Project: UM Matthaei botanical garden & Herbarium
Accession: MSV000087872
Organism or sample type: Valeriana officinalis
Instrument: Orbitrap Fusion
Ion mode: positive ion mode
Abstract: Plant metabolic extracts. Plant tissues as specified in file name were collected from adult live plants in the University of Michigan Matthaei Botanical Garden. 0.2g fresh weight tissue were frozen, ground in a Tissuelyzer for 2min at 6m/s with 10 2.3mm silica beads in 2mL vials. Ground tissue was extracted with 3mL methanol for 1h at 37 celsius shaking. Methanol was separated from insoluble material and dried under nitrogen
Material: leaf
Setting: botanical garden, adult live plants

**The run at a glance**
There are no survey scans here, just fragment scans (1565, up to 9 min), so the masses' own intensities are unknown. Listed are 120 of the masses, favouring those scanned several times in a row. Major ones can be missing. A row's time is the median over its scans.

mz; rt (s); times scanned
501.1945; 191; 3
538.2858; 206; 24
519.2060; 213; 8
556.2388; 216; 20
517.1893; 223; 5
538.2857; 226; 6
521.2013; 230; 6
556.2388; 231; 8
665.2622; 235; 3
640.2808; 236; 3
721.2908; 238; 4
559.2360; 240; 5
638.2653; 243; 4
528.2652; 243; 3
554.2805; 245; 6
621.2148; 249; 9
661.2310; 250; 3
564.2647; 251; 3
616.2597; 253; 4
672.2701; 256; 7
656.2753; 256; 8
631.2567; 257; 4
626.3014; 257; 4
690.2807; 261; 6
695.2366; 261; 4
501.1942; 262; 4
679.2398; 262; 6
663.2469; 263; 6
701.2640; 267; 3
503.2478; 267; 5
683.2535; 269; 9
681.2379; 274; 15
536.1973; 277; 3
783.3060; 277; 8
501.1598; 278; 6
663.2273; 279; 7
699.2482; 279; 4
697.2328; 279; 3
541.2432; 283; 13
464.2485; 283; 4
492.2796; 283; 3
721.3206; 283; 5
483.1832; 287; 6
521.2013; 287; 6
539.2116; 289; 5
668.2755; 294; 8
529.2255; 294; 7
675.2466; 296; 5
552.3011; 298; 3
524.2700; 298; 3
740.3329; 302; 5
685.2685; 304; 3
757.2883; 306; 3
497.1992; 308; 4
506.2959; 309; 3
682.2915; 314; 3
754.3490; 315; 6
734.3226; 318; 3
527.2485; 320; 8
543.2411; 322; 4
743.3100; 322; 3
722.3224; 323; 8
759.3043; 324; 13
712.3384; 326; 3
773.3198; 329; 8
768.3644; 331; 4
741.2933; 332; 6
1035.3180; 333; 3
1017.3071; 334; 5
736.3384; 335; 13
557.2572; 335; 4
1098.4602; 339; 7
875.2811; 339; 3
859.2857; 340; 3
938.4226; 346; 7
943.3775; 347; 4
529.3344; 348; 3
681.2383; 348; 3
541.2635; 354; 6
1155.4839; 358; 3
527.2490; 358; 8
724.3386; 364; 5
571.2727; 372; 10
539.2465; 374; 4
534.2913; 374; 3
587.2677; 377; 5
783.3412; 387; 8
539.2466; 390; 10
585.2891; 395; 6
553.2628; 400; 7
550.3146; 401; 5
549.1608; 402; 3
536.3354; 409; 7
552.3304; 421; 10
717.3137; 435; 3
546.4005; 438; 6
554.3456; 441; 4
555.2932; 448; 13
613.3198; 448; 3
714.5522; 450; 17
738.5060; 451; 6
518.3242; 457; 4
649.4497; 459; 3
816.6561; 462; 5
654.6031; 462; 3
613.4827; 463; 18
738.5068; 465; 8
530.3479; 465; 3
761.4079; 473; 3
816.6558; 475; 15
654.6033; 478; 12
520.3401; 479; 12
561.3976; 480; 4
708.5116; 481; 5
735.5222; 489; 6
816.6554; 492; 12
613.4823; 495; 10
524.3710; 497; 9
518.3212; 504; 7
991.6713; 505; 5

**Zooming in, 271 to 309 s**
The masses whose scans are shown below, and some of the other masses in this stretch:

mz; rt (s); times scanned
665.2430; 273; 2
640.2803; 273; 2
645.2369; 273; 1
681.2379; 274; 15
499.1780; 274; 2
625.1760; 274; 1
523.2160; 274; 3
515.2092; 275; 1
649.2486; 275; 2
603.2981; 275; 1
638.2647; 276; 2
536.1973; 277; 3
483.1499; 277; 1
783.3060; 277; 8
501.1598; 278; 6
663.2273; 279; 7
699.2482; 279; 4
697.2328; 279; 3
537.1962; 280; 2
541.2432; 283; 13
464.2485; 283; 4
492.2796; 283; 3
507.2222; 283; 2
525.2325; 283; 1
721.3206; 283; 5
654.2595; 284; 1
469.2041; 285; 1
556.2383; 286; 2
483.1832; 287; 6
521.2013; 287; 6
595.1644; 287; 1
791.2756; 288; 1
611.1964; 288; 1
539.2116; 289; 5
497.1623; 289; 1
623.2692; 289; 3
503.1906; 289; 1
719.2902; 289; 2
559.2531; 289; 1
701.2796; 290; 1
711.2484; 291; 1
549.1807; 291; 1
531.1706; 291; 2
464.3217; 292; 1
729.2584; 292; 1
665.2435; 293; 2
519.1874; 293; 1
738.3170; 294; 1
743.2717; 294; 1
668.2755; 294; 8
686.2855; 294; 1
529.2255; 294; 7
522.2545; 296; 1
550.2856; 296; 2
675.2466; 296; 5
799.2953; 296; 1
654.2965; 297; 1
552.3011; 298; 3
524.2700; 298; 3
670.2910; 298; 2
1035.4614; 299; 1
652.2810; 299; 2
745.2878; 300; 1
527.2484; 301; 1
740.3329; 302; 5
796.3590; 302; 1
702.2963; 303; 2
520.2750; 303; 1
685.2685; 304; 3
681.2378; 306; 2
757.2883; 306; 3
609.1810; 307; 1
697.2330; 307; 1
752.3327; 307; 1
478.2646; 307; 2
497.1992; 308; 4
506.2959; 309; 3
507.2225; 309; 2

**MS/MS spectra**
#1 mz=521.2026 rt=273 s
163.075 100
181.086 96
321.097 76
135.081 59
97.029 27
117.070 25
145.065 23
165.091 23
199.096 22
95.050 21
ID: Composition C26H33O11+; not identified further. Confidence 0.94.
Peaks:
  95.050: C6H7O+
  97.029: C5H5O2+
  117.070: C9H9+
  135.081: C9H11O+
  145.065: C10H9O+
  163.075: C10H11O2+
  165.091: C10H13O2+
  181.086: C10H13O3+

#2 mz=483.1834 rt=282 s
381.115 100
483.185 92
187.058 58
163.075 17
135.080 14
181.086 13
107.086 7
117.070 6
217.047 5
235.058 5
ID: C21H32NaO11+; most likely C21H32O11 as [M+Na]+. No structure assigned. Confidence 0.95. Likely class: Prenol lipids.
Peaks:
  107.086: C8H11+
  117.070: C9H9+
  135.080: C9H11O+
  163.075: C10H11O2+
  181.086: C10H13O3+
  187.058: C6H12NaO5+
  217.047: C10H10NaO4+
  235.058: C10H12NaO5+
  483.185: C21H32NaO11+ precursor

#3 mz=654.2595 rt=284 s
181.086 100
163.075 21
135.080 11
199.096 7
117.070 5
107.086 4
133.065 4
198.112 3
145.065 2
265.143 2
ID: C27H44NO17+; most likely C27H40O17 as [M+NH4]+. No structure assigned. Confidence 0.86.
Peaks:
  107.086: C8H11+
  117.070: C9H9+
  135.080: C9H11O+
  163.075: C10H11O2+
  181.086: C10H13O3+
  199.096: C10H15O4+

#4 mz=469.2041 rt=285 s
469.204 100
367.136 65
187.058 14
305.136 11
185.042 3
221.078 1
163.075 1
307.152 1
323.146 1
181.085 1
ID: C21H34NaO10+; most likely C21H34O10 as [M+Na]+. No structure assigned.

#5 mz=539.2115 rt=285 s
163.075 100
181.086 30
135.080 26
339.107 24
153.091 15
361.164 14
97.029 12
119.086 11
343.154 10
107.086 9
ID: Composition C26H35O12+; not identified further. Confidence 0.98.
Peaks:
  97.029: C5H5O2+
  107.086: C8H11+
  119.086: C9H11+
  135.080: C9H11O+
  153.091: C9H13O2+
  163.075: C10H11O2+
  181.086: C10H13O3+

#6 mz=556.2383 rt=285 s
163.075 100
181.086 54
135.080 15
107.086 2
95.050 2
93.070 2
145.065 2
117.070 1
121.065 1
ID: C26H38NO12+; most likely C26H34O12 as [M+NH4]+. No structure assigned. Confidence 0.73.
Peaks:
  135.080: C9H11O+
  163.075: C10H11O2+
  181.086: C10H13O3+

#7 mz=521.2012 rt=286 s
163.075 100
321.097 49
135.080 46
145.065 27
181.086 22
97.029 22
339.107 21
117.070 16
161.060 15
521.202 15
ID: Composition C26H33O11+; not identified further. Confidence 0.94.
Peaks:
  97.029: C5H5O2+
  117.070: C9H9+
  135.080: C9H11O+
  145.065: C10H9O+
  161.060: C10H9O2+
  163.075: C10H11O2+
  181.086: C10H13O3+
  521.202: C26H33O11+ precursor

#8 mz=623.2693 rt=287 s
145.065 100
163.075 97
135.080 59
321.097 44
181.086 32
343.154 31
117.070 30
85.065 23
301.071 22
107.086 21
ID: Composition C31H43O13+; not identified further. Confidence 0.98. Likely class: Prenol lipids.
Peaks:
  85.065: C5H9O+
  107.086: C8H11+
  117.070: C9H9+
  135.080: C9H11O+
  145.065: C10H9O+
  163.075: C10H11O2+
  181.086: C10H13O3+
  301.071: C16H13O6+
  321.097: C16H17O7+

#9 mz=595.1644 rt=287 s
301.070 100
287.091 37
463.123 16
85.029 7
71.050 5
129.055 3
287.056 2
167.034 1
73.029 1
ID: Composition C27H31O15+; not identified further.

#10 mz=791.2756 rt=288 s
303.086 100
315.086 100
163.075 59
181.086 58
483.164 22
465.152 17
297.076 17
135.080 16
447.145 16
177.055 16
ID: No annotation.

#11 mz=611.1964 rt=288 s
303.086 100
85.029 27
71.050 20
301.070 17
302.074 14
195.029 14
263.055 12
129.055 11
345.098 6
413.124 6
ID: Composition C28H35O15+; not identified further.

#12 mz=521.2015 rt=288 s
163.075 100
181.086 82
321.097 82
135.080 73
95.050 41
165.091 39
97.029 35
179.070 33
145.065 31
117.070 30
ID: Composition C26H33O11+; not identified further. Confidence 0.94.
Peaks:
  95.050: C6H7O+
  97.029: C5H5O2+
  117.070: C9H9+
  135.080: C9H11O+
  145.065: C10H9O+
  163.075: C10H11O2+
  165.091: C10H13O2+
  179.070: C10H11O3+
  181.086: C10H13O3+

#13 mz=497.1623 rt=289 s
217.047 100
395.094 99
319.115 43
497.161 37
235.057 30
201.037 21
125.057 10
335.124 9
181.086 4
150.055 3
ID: C21H30NaO12+; most likely C21H30O12 as [M+Na]+. No structure assigned.

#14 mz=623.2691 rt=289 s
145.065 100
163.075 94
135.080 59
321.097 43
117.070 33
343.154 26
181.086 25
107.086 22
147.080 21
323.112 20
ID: Composition C31H43O13+; not identified further. Confidence 0.98. Likely class: Prenol lipids.
Peaks:
  107.086: C8H11+
  117.070: C9H9+
  135.080: C9H11O+
  145.065: C10H9O+
  147.080: C10H11O+
  163.075: C10H11O2+
  181.086: C10H13O3+
  323.112: C16H19O7+
  343.154: C20H23O5+

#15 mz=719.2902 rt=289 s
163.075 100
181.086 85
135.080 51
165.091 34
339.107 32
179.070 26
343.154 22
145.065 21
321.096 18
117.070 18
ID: Best ion formula, uncertain: C36H47O15+. Confidence 0.81.
Peaks:
  117.070: C9H9+
  135.080: C9H11O+
  145.065: C10H9O+
  163.075: C10H11O2+
  165.091: C10H13O2+
  179.070: C10H11O3+
  181.086: C10H13O3+

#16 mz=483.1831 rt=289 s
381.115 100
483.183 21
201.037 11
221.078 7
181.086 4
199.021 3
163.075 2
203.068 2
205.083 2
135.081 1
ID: C21H32NaO11+; most likely C21H32O11 as [M+Na]+. No structure assigned.

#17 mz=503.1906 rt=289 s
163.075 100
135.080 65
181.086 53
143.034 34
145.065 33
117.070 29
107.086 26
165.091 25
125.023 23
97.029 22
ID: Best ion formula, uncertain: C26H31O10+. Confidence 0.78.
Peaks:
  97.029: C5H5O2+
  107.086: C8H11+
  117.070: C9H9+
  125.023: C6H5O3+
  135.080: C9H11O+
  143.034: C6H7O4+
  145.065: C10H9O+
  163.075: C10H11O2+
  165.091: C10H13O2+
  181.086: C10H13O3+

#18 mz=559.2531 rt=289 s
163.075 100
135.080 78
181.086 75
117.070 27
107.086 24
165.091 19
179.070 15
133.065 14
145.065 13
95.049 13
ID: Best ion formula, uncertain: C30H39O10+. Confidence 0.83.
Peaks:
  95.049: C6H7O+
  107.086: C8H11+
  117.070: C9H9+
  133.065: C9H9O+
  135.080: C9H11O+
  145.065: C10H9O+
  163.075: C10H11O2+
  165.091: C10H13O2+
  179.070: C10H11O3+
  181.086: C10H13O3+

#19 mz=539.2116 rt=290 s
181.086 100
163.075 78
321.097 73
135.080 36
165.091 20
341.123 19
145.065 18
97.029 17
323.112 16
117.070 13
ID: Comes out with scan 6, and the two masses fit one molecule, C26H34O12, as [M+NH4]+ there and [M+H]+ here. So this ion is probably C26H35O12+.
Peaks:
  97.029: C5H5O2+
  117.070: C9H9+
  135.080: C9H11O+
  145.065: C10H9O+
  163.075: C10H11O2+
  165.091: C10H13O2+
  181.086: C10H13O3+
  323.112: C16H19O7+
  341.123: C16H21O8+

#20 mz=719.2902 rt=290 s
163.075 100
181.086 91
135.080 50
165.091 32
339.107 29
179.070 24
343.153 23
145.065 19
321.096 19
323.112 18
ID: Best ion formula, uncertain: C36H47O15+. Confidence 0.81.
Peaks:
  135.080: C9H11O+
  145.065: C10H9O+
  163.075: C10H11O2+
  165.091: C10H13O2+
  179.070: C10H11O3+
  181.086: C10H13O3+

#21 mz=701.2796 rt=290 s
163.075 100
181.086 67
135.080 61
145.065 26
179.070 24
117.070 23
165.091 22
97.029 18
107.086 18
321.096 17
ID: Best ion formula, uncertain: C36H45O14+. Confidence 0.59.
Peaks:
  97.029: C5H5O2+
  107.086: C8H11+
  117.070: C9H9+
  135.080: C9H11O+
  145.065: C10H9O+
  163.075: C10H11O2+
  165.091: C10H13O2+
  179.070: C10H11O3+
  181.086: C10H13O3+

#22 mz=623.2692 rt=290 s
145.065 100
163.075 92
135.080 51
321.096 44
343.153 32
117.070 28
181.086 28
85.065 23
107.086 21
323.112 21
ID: Composition C31H43O13+; not identified further. Confidence 0.98.
Peaks:
  85.065: C5H9O+
  107.086: C8H11+
  117.070: C9H9+
  135.080: C9H11O+
  145.065: C10H9O+
  163.075: C10H11O2+
  181.086: C10H13O3+

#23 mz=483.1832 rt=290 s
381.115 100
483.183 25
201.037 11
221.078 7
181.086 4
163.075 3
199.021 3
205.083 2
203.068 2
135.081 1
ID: C21H32NaO11+; most likely C21H32O11 as [M+Na]+. No structure assigned.

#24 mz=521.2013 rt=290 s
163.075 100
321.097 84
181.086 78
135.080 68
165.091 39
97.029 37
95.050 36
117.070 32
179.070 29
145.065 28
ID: Composition C26H33O11+; not identified further. Confidence 0.94.
Peaks:
  95.050: C6H7O+
  97.029: C5H5O2+
  117.070: C9H9+
  135.080: C9H11O+
  145.065: C10H9O+
  163.075: C10H11O2+
  165.091: C10H13O2+
  179.070: C10H11O3+
  181.086: C10H13O3+
  321.097: C16H17O7+

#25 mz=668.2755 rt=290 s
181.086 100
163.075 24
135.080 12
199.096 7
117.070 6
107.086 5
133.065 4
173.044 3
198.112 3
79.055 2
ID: Fragments with one fitting formula: 117.070 C9H9+, 107.086 C8H11+.

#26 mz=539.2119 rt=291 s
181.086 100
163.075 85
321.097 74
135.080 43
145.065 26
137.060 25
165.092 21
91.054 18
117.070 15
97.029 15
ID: Elutes with scan 6, and together they fit one molecule, C26H34O12, as [M+NH4]+ there and [M+H]+ here. That would make the ion C26H35O12+.
Peaks:
  91.054: C7H7+
  97.029: C5H5O2+
  117.070: C9H9+
  135.080: C9H11O+
  137.060: C8H9O2+
  145.065: C10H9O+
  163.075: C10H11O2+
  165.092: C10H13O2+
  181.086: C10H13O3+

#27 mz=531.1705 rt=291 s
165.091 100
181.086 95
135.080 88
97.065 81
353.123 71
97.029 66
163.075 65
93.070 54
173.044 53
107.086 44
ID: Best ion formula, uncertain: C23H31O14+. Confidence 0.78.
Peaks:
  93.070: C7H9+
  97.029: C5H5O2+
  97.065: C6H9O+
  107.086: C8H11+
  135.080: C9H11O+
  163.075: C10H11O2+
  165.091: C10H13O2+
  173.044: C7H9O5+
  181.086: C10H13O3+

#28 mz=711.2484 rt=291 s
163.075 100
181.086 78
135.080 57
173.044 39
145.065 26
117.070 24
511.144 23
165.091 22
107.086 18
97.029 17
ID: Best ion formula, uncertain: C33H43O17+. Confidence 0.59.
Peaks:
  97.029: C5H5O2+
  107.086: C8H11+
  117.070: C9H9+
  135.080: C9H11O+
  145.065: C10H9O+
  163.075: C10H11O2+
  165.091: C10H13O2+
  173.044: C7H9O5+
  181.086: C10H13O3+

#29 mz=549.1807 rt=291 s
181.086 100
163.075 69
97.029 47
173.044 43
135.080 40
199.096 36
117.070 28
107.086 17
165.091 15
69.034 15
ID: Best ion formula, uncertain: C23H33O15+. Confidence 0.59.
Peaks:
  69.034: C4H5O+
  97.029: C5H5O2+
  107.086: C8H11+
  117.070: C9H9+
  135.080: C9H11O+
  163.075: C10H11O2+
  165.091: C10H13O2+
  173.044: C7H9O5+
  181.086: C10H13O3+
  199.096: C10H15O4+

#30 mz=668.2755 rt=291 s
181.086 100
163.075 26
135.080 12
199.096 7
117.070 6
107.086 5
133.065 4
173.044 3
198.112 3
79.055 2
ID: Fragments with one fitting formula: 117.070 C9H9+, 107.086 C8H11+.

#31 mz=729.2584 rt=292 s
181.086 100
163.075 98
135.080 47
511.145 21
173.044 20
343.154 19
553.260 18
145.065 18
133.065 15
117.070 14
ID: Fragments with one fitting formula: 117.070 C9H9+. Candidate ion formulas, none certain: C27H46N4O17P+, score 0.30.

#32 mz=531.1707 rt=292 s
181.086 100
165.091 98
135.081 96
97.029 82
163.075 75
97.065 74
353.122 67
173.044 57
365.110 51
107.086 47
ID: Best ion formula, uncertain: C23H31O14+. Confidence 0.78.
Peaks:
  97.029: C5H5O2+
  97.065: C6H9O+
  107.086: C8H11+
  135.081: C9H11O+
  163.075: C10H11O2+
  165.091: C10H13O2+
  173.044: C7H9O5+
  181.086: C10H13O3+
  365.110: C14H21O11+

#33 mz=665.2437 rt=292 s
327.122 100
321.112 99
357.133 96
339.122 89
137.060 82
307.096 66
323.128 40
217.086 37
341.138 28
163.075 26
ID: Composition C32H41O15+; not identified further.

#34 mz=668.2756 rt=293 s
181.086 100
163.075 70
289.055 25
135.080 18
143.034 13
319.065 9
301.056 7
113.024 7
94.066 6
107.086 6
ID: Fragments with one fitting formula: 113.024 C5H5O3+, 107.086 C8H11+, 94.066 C6H8N+.

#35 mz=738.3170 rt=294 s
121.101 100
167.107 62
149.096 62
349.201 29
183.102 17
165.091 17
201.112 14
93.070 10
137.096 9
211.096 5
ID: C32H52NO18+; most likely C32H48O18 as [M+NH4]+. No structure assigned. Confidence 0.94.
Peaks:
  93.070: C7H9+
  121.101: C9H13+
  137.096: C9H13O+
  149.096: C10H13O+
  165.091: C10H13O2+
  167.107: C10H15O2+
  183.102: C10H15O3+
  201.112: C10H17O4+
  211.096: C11H15O4+

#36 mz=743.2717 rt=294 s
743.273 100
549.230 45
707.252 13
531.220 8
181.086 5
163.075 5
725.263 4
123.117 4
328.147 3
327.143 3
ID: Appears at about the same time as scan 35, and the two masses fit one molecule, C32H48O18, as [M+NH4]+ there and [M+Na]+ here. So this ion is probably C32H48NaO18+.

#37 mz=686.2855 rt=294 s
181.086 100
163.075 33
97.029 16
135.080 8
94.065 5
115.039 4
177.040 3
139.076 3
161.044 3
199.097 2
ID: Best ion formula, uncertain: C28H48NO18+. Confidence 0.82.
Peaks:
  97.029: C5H5O2+
  115.039: C5H7O3+
  135.080: C9H11O+
  163.075: C10H11O2+
  181.086: C10H13O3+

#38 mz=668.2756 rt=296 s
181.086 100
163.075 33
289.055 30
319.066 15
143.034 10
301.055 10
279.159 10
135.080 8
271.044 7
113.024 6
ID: Best ion formula, uncertain: C28H46NO17+. Another ion of the same compound would help confirm this. Confidence 0.79.
Peaks:
  113.024: C5H5O3+
  135.080: C9H11O+
  143.034: C6H7O4+
  163.075: C10H11O2+
  181.086: C10H13O3+

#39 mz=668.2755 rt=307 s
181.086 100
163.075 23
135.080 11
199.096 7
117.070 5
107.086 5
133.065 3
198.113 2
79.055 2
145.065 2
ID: Candidate ion formulas, none certain: C28H46NO17+, score 0.88. The first would be C28H42O17 as [M+NH4]+. Under C28H46NO17+: fragments: 199.096 C10H15O4+, 181.086 C10H13O3+, 163.075 C10H11O2+, 135.080 C9H11O+, 117.070 C9H9+, 107.086 C8H11+.

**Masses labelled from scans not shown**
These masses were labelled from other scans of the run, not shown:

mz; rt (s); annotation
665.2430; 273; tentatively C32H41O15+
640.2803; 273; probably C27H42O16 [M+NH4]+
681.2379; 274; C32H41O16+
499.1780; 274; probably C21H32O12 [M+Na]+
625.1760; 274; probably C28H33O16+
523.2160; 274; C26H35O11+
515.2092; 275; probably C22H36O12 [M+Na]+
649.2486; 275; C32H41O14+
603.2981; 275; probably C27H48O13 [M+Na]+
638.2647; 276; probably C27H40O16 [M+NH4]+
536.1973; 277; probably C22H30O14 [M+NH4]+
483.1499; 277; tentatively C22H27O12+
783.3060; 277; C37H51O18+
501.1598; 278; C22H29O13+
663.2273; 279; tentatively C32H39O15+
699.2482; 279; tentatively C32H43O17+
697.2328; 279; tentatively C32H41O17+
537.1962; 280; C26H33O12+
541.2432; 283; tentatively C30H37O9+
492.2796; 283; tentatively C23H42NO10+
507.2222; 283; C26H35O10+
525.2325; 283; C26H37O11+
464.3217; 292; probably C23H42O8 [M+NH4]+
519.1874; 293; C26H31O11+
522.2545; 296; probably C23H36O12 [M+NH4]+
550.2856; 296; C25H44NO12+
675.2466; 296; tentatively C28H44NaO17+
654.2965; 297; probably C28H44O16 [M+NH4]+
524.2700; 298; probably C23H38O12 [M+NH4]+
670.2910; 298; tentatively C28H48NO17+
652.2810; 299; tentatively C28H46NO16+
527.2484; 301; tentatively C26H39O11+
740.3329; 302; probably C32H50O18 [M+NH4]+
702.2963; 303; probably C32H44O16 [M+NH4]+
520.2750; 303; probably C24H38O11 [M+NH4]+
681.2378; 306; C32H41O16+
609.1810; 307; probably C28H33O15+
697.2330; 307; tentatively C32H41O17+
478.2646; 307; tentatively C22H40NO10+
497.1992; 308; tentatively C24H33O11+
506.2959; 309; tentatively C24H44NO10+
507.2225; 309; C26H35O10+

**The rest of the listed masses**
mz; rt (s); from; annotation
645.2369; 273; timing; probably [M+Na]+ of the molecule that gives 640.2803 (C27H42O16)
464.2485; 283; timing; probably [M+NH4]+ of the molecule that gives 469.2041 (C21H34O10)
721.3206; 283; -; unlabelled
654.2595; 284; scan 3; probably C27H40O17 [M+NH4]+
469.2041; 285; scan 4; probably C21H34O10 [M+Na]+
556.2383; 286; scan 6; probably C26H34O12 [M+NH4]+
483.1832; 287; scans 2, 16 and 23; probably C21H32O11 [M+Na]+
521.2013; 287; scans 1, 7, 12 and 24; C26H33O11+
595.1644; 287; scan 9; probably C27H31O15+
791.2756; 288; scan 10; unlabelled
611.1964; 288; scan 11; probably C28H35O15+
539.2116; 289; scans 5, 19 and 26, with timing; probably [M+H]+ of the molecule that gives 556.2383 (C26H34O12)
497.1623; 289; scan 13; probably C21H30O12 [M+Na]+
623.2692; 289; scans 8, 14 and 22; C31H43O13+
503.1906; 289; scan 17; tentatively C26H31O10+
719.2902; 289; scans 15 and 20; tentatively C36H47O15+
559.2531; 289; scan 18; tentatively C30H39O10+
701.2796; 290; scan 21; tentatively C36H45O14+
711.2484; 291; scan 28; tentatively C33H43O17+
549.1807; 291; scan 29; tentatively C23H33O15+
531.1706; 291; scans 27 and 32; tentatively C23H31O14+
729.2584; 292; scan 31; unlabelled
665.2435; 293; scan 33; probably C32H41O15+
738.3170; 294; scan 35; probably C32H48O18 [M+NH4]+
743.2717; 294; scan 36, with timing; probably [M+Na]+ of the molecule that gives 738.3170 (C32H48O18)
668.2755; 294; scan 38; tentatively C28H46NO17+
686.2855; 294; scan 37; tentatively C28H48NO18+
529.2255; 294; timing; probably [M+Na]+ of the molecule that gives 524.2700 (C23H38O12)
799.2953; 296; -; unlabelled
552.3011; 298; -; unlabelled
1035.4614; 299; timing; probably [2M+Na]+ of the molecule that gives 524.2700 (C23H38O12)
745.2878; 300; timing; probably [M+Na]+ of the molecule that gives 740.3329 (C32H50O18)
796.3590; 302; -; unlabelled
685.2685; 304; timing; probably [M+H]+ of the molecule that gives 702.2963 (C32H44O16)
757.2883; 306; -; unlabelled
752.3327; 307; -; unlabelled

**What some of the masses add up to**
- At 273 s, 2 masses probably come from one molecule, C27H42O16: 640.2803 [M+NH4]+ and 645.2369 [M+Na]+.
- At 285 s, 2 masses probably come from one molecule, C21H34O10: 469.2041 [M+Na]+ and 464.2485 [M+NH4]+.
- At 286 s, 2 masses probably come from one molecule, C26H34O12: 556.2383 [M+NH4]+ and 539.2116 [M+H]+.
- At 294 s, 2 masses probably come from one molecule, C32H48O18: 738.3170 [M+NH4]+ and 743.2717 [M+Na]+.
- At 298 s, 3 masses probably come from one molecule, C23H38O12: 524.2700 [M+NH4]+, 529.2255 [M+Na]+ and 1035.4614 [2M+Na]+.
- At 302 s, 2 masses probably come from one molecule, C32H50O18: 740.3329 [M+NH4]+ and 745.2878 [M+Na]+.
- At 303 s, 2 masses probably come from one molecule, C32H44O16: 702.2963 [M+NH4]+ and 685.2685 [M+H]+.